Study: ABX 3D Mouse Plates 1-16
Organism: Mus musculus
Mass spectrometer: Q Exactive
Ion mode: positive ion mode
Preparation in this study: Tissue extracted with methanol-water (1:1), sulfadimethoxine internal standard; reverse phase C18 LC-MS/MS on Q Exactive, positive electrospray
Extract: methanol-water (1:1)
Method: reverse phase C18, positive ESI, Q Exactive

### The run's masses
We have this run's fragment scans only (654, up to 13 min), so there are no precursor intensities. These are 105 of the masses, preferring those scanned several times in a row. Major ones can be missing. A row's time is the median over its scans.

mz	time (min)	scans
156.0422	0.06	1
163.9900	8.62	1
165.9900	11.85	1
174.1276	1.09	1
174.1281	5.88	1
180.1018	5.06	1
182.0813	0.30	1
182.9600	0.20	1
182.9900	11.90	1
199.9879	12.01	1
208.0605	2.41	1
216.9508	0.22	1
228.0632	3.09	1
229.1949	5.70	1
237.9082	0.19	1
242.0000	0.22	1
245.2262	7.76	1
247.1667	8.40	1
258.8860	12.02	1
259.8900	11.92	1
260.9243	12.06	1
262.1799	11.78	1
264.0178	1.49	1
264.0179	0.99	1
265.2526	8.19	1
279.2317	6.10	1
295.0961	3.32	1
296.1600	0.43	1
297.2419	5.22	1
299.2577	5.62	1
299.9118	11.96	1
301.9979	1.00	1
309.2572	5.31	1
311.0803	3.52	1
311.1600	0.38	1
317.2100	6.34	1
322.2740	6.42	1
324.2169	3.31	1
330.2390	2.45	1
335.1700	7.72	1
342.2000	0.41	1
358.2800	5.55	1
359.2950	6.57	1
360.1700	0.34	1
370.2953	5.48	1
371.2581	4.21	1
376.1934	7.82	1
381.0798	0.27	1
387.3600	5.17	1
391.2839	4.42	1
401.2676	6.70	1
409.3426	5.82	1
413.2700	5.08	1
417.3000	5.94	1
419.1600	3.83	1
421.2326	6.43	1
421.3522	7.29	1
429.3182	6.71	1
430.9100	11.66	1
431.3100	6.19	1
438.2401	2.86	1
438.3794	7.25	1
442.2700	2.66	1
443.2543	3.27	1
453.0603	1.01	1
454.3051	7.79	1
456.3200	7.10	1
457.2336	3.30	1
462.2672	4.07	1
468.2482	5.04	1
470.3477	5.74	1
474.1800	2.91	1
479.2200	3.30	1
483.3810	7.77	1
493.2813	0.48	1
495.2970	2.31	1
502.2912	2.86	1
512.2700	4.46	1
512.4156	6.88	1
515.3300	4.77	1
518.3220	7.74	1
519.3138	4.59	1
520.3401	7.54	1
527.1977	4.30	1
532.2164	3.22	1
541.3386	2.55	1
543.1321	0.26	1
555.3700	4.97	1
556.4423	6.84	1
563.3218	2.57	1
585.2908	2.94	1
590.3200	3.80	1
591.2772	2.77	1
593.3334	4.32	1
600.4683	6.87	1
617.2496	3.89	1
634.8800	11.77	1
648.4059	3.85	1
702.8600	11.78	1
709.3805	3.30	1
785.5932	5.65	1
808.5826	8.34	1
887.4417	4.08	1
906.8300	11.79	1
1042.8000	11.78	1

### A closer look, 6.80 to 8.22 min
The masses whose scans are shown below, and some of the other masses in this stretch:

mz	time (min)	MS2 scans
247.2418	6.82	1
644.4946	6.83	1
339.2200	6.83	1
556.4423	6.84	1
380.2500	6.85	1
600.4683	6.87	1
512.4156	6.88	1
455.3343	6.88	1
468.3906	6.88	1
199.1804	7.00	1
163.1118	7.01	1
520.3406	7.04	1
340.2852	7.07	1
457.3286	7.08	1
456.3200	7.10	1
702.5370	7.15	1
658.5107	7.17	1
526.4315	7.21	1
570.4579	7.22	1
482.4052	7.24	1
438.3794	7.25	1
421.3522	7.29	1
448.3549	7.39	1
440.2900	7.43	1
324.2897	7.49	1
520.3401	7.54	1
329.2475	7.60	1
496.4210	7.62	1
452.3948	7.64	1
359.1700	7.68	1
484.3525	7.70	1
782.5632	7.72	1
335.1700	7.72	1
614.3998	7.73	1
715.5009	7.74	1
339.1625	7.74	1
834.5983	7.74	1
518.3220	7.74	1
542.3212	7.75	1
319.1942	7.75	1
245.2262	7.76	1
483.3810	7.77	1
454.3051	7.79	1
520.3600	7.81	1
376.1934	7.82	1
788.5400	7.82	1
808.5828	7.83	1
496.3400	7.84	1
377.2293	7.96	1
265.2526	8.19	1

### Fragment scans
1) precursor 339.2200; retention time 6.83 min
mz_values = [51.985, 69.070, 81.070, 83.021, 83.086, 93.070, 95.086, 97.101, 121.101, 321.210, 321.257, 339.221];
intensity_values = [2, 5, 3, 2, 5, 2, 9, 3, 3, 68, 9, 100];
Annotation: Neutral losses: H2O to 321.210. Fragments with one fitting formula: 97.101 C7H13+, 95.086 C7H11+, 83.086 C6H11+, 69.070 C5H9+. Formula candidates: C19H32ClN2O+, score 0.16.

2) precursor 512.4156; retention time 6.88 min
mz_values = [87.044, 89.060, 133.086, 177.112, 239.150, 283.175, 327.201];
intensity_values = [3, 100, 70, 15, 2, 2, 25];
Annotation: Ion C26H58NO8+, likely [M+NH4]+ of C26H54O8; structure open. Likely class: Organooxygen compounds.
Assigned peaks:
  89.060 C4H9O2+
  133.086 C6H13O3+
  177.112 C8H17O4+
  327.201 C14H31O8+

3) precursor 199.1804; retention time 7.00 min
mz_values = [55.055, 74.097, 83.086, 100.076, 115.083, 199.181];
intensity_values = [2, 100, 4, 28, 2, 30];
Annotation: Ion C11H23N2O+, likely [M+H]+ of C11H22N2O; structure open. Likely class: Organic carbonic acids and derivatives.
Ranked candidates for C11H22N2O [M+H]+:
  3-cyclohexyl-1,1-diethylurea, CCN(CC)C(=O)NC1CCCCC1 (0.20)
  something else (0.80)
Assigned peaks:
  74.097 C4H12N+
  83.086 C6H11+
  100.076 C5H10NO+ (loss of C6H13N)
  199.181 C11H23N2O+ (precursor)

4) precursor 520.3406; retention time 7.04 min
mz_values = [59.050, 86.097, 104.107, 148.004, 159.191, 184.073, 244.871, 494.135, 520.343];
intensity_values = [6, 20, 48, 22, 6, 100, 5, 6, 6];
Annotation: Level 3: LPC 18:2 | C26H50NO7P | [M+H]+. The chain is known only by its carbons and double bonds.
Assigned peaks:
  59.050 C3H7O+
  86.097 C5H12N+
  104.107 C5H14NO+
  184.073 C5H15NO4P+
  520.343 C26H51NO7P+ (precursor)

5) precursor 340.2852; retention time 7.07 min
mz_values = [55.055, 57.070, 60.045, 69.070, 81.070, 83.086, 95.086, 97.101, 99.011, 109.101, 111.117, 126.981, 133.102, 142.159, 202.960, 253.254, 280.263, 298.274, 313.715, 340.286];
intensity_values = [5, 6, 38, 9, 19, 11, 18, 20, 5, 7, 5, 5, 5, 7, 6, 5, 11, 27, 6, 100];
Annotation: Ion formula C20H38NO3+; adduct and structure open.
Assigned peaks:
  55.055 C4H7+
  57.070 C4H9+
  60.045 C2H6NO+
  69.070 C5H9+
  81.070 C6H9+
  83.086 C6H11+
  95.086 C7H11+
  97.101 C7H13+
  109.101 C8H13+
  111.117 C8H15+
  133.102 C10H13+
  142.159 C9H20N+
  253.254 C17H33O+ (loss of C3H5NO2)
  280.263 C18H34NO+ (loss of C2H4O2)
  298.274 C18H36NO2+ (loss of C2H2O)
  340.286 C20H38NO3+ (precursor)

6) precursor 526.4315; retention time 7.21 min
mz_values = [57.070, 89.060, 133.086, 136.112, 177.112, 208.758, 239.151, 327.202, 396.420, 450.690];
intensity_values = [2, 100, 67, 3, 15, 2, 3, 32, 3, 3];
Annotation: Ion C27H60NO8+, likely [M+NH4]+ of C27H56O8; structure open. Likely class: Organooxygen compounds.
Ranked candidates for C27H56O8 [M+NH4]+:
  CCCCCCCCCCCCCOCCOCCOCCOCCOCCOCCOCCO (0.19)
  CCCCCCCCCCCC(C)OCCOCCOCCOCCOCCOCCOCCO (in silico) (0.10)
  something else (0.71)
Assigned peaks:
  327.202 C14H31O8+

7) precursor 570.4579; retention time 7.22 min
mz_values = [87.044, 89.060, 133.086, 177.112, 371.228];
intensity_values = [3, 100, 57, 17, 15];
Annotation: Ion C29H64NO9+, likely [M+NH4]+ of C29H60O9; structure open. Likely class: Organooxygen compounds.
Ranked candidates for C29H60O9 [M+NH4]+:
  CCCCCCCCCCCC(C)OCCOCCOCCOCCOCCOCCOCCOCCO (0.26)
  CCCCCCCCCCCCCOCCOCCOCCOCCOCCOCCOCCOCCO (0.14)
  CCCCCCCCCCC(CC)OCCOCCOCCOCCOCCOCCOCCOCCO (in silico) (0.04)
  CCCCCCC(CCCCCC)OCCOCCOCCOCCOCCOCCOCCOCCO (in silico) (0.03)
  something else (0.53)
Assigned peaks:
  89.060 C4H9O2+
  133.086 C6H13O3+
  177.112 C8H17O4+
  371.228 C16H35O9+

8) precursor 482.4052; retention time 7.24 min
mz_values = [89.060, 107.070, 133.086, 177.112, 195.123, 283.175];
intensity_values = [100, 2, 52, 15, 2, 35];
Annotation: Ion C25H56NO7+, likely [M+NH4]+ of C25H52O7; structure open. Likely class: Organooxygen compounds.
Ranked candidates for C25H52O7 [M+NH4]+:
  CCCCCCCCCCCCCOCCOCCOCCOCCOCCOCCO (0.28)
  CCCCCCCCCCCC(C)OCCOCCOCCOCCOCCOCCO (in silico) (0.06)
  something else (0.66)
Assigned peaks:
  283.175 C12H27O7+

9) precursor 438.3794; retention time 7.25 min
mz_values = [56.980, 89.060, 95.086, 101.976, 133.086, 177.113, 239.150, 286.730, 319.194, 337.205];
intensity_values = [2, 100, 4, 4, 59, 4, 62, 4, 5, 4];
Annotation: Ion C23H52NO6+, likely [M+NH4]+ of C23H48O6; structure open. Likely class: Organooxygen compounds.
Ranked candidates for C23H48O6 [M+NH4]+:
  2-[2-[2-[2-(2-tridecoxyethoxy)ethoxy]ethoxy]ethoxy]ethanol, CCCCCCCCCCCCCOCCOCCOCCOCCOCCO (0.14)
  CCCCCCCCCCCC(C)OCCOCCOCCOCCOCCO (in silico) (0.09)
  CCCCCCCC(CCCCC)OCCOCCOCCOCCOCCO (0.03)
  something else (0.74)
Assigned peaks:
  95.086 C7H11+
  239.150 C10H23O6+

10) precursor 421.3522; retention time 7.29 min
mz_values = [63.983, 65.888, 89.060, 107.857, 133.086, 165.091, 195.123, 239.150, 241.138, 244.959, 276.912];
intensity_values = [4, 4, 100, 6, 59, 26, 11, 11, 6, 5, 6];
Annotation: Elutes with scan 9, and together they fit one molecule, C23H48O6, as [M+NH4]+ there and [M+H]+ here. So this ion is probably C23H49O6+.
Ranked candidates for C23H48O6 [M+H]+:
  2-[2-[2-[2-(2-tridecoxyethoxy)ethoxy]ethoxy]ethoxy]ethanol, CCCCCCCCCCCCCOCCOCCOCCOCCOCCO (0.16)
  CCCCCCCCCCCC(C)OCCOCCOCCOCCOCCO (in silico) (0.08)
  something else (0.76)
Assigned peaks:
  165.091 C10H13O2+
  195.123 C8H19O5+

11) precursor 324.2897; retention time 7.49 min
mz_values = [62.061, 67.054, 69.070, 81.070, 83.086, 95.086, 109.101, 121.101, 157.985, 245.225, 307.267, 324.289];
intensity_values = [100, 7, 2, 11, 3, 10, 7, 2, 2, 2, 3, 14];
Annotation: [M+H]+ of NAE 18:2, C20H37NO2.
Assigned peaks:
  62.061 C2H8NO+
  67.054 C5H7+
  81.070 C6H9+
  95.086 C7H11+
  109.101 C8H13+
  324.289 C20H38NO2+ (precursor)

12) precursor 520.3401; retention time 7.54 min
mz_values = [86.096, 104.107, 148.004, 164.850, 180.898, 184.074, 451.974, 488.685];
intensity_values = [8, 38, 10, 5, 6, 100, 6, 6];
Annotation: lysophosphatidylcholine; LPC 18:2; C26H50NO7P; [M+H]+. Double-bond position and branching are not determined.
Assigned peaks:
  86.096 C5H12N+
  104.107 C5H14NO+
  184.074 C5H15NO4P+

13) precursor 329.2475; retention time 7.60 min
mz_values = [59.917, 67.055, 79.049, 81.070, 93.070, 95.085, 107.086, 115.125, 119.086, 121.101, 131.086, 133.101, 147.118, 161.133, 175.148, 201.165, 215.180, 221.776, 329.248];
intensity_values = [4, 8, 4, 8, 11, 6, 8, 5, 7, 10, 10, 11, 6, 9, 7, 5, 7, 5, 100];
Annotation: Ion formula C22H33O2+; adduct and structure open.
Assigned peaks:
  67.055 C5H7+
  81.070 C6H9+
  93.070 C7H9+
  95.085 C7H11+
  107.086 C8H11+
  119.086 C9H11+
  121.101 C9H13+
  131.086 C10H11+
  133.101 C10H13+
  147.118 C11H15+
  161.133 C12H17+
  175.148 C13H19+
  201.165 C15H21+
  215.180 C16H23+
  329.248 C22H33O2+ (precursor)

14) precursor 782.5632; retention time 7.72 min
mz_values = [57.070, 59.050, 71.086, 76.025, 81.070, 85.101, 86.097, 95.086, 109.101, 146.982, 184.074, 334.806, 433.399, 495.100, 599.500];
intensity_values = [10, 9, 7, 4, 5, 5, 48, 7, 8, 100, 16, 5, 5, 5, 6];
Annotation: Ion formula probably C42H82NNaO8P+. Likely class: Glycerophospholipids.
Assigned peaks:
  57.070 C4H9+
  59.050 C3H7O+
  71.086 C5H11+
  81.070 C6H9+
  85.101 C6H13+
  86.097 C5H12N+
  95.086 C7H11+
  109.101 C8H13+
  146.982 C2H5NaO4P+
  599.500 C37H68NaO4+

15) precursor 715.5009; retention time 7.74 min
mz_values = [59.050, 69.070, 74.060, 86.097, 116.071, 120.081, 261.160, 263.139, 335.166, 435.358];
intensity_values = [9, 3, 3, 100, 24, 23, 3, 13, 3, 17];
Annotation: Ion C40H67N4O7+, likely [M+H]+ of C40H66N4O7; structure open. Likely class: Polypeptides.
Assigned peaks:
  59.050 C3H7O+
  86.097 C5H12N+
  116.071 C5H10NO2+
  120.081 C8H10N+
  263.139 C14H19N2O3+
  435.358 C26H47N2O3+

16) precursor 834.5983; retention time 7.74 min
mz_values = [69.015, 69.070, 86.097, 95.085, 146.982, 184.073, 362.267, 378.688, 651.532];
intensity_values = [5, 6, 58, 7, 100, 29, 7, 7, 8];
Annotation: Ion formula probably C46H86NNaO8P+. Likely class: Glycerophospholipids.
Assigned peaks:
  69.070 C5H9+
  86.097 C5H12N+
  95.085 C7H11+
  146.982 C2H5NaO4P+
  362.267 C20H37NNaO3+

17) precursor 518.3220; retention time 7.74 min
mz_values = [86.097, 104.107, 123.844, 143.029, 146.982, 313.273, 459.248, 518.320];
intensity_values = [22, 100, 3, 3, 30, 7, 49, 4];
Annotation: LPC 16:0, C24H50NO7P, [M+Na]+ (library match). The spectrum gives chain length, not branching or attachment site. (lysophosphatidylcholine).
Assigned peaks:
  86.097 C5H12N+
  104.107 C5H14NO+
  146.982 C2H5NaO4P+
  313.273 C19H37O3+
  459.248 C21H41NaO7P+ (loss of C3H9N)
  518.320 C24H50NNaO7P+ (precursor)

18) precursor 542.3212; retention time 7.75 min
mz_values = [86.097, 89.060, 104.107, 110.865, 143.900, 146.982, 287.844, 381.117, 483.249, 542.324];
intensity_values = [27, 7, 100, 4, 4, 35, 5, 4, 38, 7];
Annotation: Ion C26H50NNaO7P+, likely [M+Na]+ of C26H50NO7P; structure open. Likely class: Glycerophospholipids.
Assigned peaks:
  86.097 C5H12N+
  104.107 C5H14NO+
  146.982 C2H5NaO4P+
  483.249 C23H41NaO7P+ (loss of C3H9N)
  542.324 C26H50NNaO7P+ (precursor)

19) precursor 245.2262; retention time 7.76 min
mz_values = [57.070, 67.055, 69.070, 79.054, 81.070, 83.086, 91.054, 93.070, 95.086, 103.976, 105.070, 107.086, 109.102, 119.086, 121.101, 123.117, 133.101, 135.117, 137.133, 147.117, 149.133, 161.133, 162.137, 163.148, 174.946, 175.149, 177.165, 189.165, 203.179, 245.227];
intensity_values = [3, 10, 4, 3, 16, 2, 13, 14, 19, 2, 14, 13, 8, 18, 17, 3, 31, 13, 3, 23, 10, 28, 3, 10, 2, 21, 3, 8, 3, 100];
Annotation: Ion formula C18H29+; adduct and structure open.
Assigned peaks:
  57.070 C4H9+
  67.055 C5H7+
  69.070 C5H9+
  79.054 C6H7+
  81.070 C6H9+
  83.086 C6H11+
  91.054 C7H7+
  93.070 C7H9+
  95.086 C7H11+
  105.070 C8H9+
  107.086 C8H11+
  109.102 C8H13+
  119.086 C9H11+
  121.101 C9H13+
  123.117 C9H15+
  133.101 C10H13+
  135.117 C10H15+
  137.133 C10H17+
  147.117 C11H15+ (loss of C7H14)
  149.133 C11H17+ (loss of C7H12)
  161.133 C12H17+ (loss of C6H12)
  163.148 C12H19+ (loss of C6H10)
  175.149 C13H19+ (loss of C5H10)
  177.165 C13H21+ (loss of C5H8)
  189.165 C14H21+ (loss of C4H8)
  203.179 C15H23+ (loss of C3H6)
  245.227 C18H29+ (precursor)

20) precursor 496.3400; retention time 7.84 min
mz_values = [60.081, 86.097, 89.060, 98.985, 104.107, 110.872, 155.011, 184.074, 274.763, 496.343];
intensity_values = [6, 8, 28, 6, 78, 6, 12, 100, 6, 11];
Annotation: Lipid: LPC 16:0 (C24H50NO7P, [M+H]+).
Assigned peaks:
  60.081 C3H10N+
  86.097 C5H12N+
  98.985 H4O4P+
  104.107 C5H14NO+
  155.011 C3H8O5P+
  184.074 C5H15NO4P+
  496.343 C24H51NO7P+ (precursor)

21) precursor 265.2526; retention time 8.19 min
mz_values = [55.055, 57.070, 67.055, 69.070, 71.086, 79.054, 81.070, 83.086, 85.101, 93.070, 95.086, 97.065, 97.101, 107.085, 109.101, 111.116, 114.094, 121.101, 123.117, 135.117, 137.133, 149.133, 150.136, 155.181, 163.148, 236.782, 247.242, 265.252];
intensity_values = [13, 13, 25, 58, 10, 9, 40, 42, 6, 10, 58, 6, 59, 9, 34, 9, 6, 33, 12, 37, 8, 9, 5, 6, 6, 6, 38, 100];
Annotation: Lipid FA 18:1 (C18H34O2, [M+H-H2O]+), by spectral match. Double-bond position and branching are not determined. Class: fatty acid.
Assigned peaks:
  55.055 C4H7+
  57.070 C4H9+
  67.055 C5H7+
  69.070 C5H9+
  71.086 C5H11+
  79.054 C6H7+
  81.070 C6H9+
  83.086 C6H11+
  85.101 C6H13+
  93.070 C7H9+
  95.086 C7H11+
  97.065 C6H9O+
  97.101 C7H13+
  107.085 C8H11+
  109.101 C8H13+
  111.116 C8H15+
  121.101 C9H13+
  123.117 C9H15+
  135.117 C10H15+
  137.133 C10H17+
  149.133 C11H17+
  163.148 C12H19+
  247.242 C18H31+ (loss of H2O)
  265.252 C18H33O+ (precursor)

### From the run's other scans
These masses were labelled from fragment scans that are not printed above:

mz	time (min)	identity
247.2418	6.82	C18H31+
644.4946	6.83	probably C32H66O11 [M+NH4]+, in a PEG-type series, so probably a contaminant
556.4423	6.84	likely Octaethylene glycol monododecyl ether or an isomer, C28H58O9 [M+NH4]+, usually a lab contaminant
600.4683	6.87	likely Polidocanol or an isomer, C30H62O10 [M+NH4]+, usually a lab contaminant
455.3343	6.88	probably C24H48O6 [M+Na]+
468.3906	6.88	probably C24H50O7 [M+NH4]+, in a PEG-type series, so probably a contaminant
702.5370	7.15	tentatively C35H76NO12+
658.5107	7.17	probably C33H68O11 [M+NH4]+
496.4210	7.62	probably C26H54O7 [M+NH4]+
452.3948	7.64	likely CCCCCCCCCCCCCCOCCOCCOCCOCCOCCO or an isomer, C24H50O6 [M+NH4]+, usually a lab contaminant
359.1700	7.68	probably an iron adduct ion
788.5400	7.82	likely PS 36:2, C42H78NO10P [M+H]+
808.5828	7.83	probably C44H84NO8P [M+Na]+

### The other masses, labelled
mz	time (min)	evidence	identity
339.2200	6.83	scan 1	unknown
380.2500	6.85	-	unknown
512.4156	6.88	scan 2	probably C26H54O8 [M+NH4]+, in a PEG-type series, so probably a contaminant
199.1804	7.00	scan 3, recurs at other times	probably C11H22N2O [M+H]+ (perhaps background, or a peak's tail)
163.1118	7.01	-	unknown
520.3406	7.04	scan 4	LPC 18:2, C26H50NO7P [M+H]+
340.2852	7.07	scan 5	C20H38NO3+
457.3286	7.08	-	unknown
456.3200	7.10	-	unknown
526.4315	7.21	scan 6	probably C27H56O8 [M+NH4]+
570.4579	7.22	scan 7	probably C29H60O9 [M+NH4]+
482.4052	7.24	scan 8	probably C25H52O7 [M+NH4]+
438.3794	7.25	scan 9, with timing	probably [M+NH4]+ of the molecule that gives 421.3522 (C23H48O6)
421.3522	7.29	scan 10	probably C23H48O6 [M+H]+
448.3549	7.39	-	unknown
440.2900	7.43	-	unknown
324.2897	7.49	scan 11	NAE 18:2, C20H37NO2 [M+H]+
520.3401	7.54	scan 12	LPC 18:2, C26H50NO7P [M+H]+
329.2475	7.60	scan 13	C22H33O2+
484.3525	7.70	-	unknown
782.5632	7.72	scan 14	tentatively C42H82NNaO8P+
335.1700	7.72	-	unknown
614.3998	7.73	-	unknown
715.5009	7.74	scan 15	probably C40H66N4O7 [M+H]+
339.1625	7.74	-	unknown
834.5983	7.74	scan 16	tentatively C46H86NNaO8P+
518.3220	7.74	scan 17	putatively LPC 16:0, C24H50NO7P [M+Na]+
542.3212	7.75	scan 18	probably C26H50NO7P [M+Na]+
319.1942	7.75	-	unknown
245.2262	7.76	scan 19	C18H29+
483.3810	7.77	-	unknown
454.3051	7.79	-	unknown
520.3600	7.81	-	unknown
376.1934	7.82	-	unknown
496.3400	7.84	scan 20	LPC 16:0, C24H50NO7P [M+H]+
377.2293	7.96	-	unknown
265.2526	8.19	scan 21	putatively FA 18:1, C18H34O2 [M+H-H2O]+

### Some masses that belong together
- At 7.29 min, 2 masses probably come from one molecule, C23H48O6: 421.3522 [M+H]+ and 438.3794 [M+NH4]+.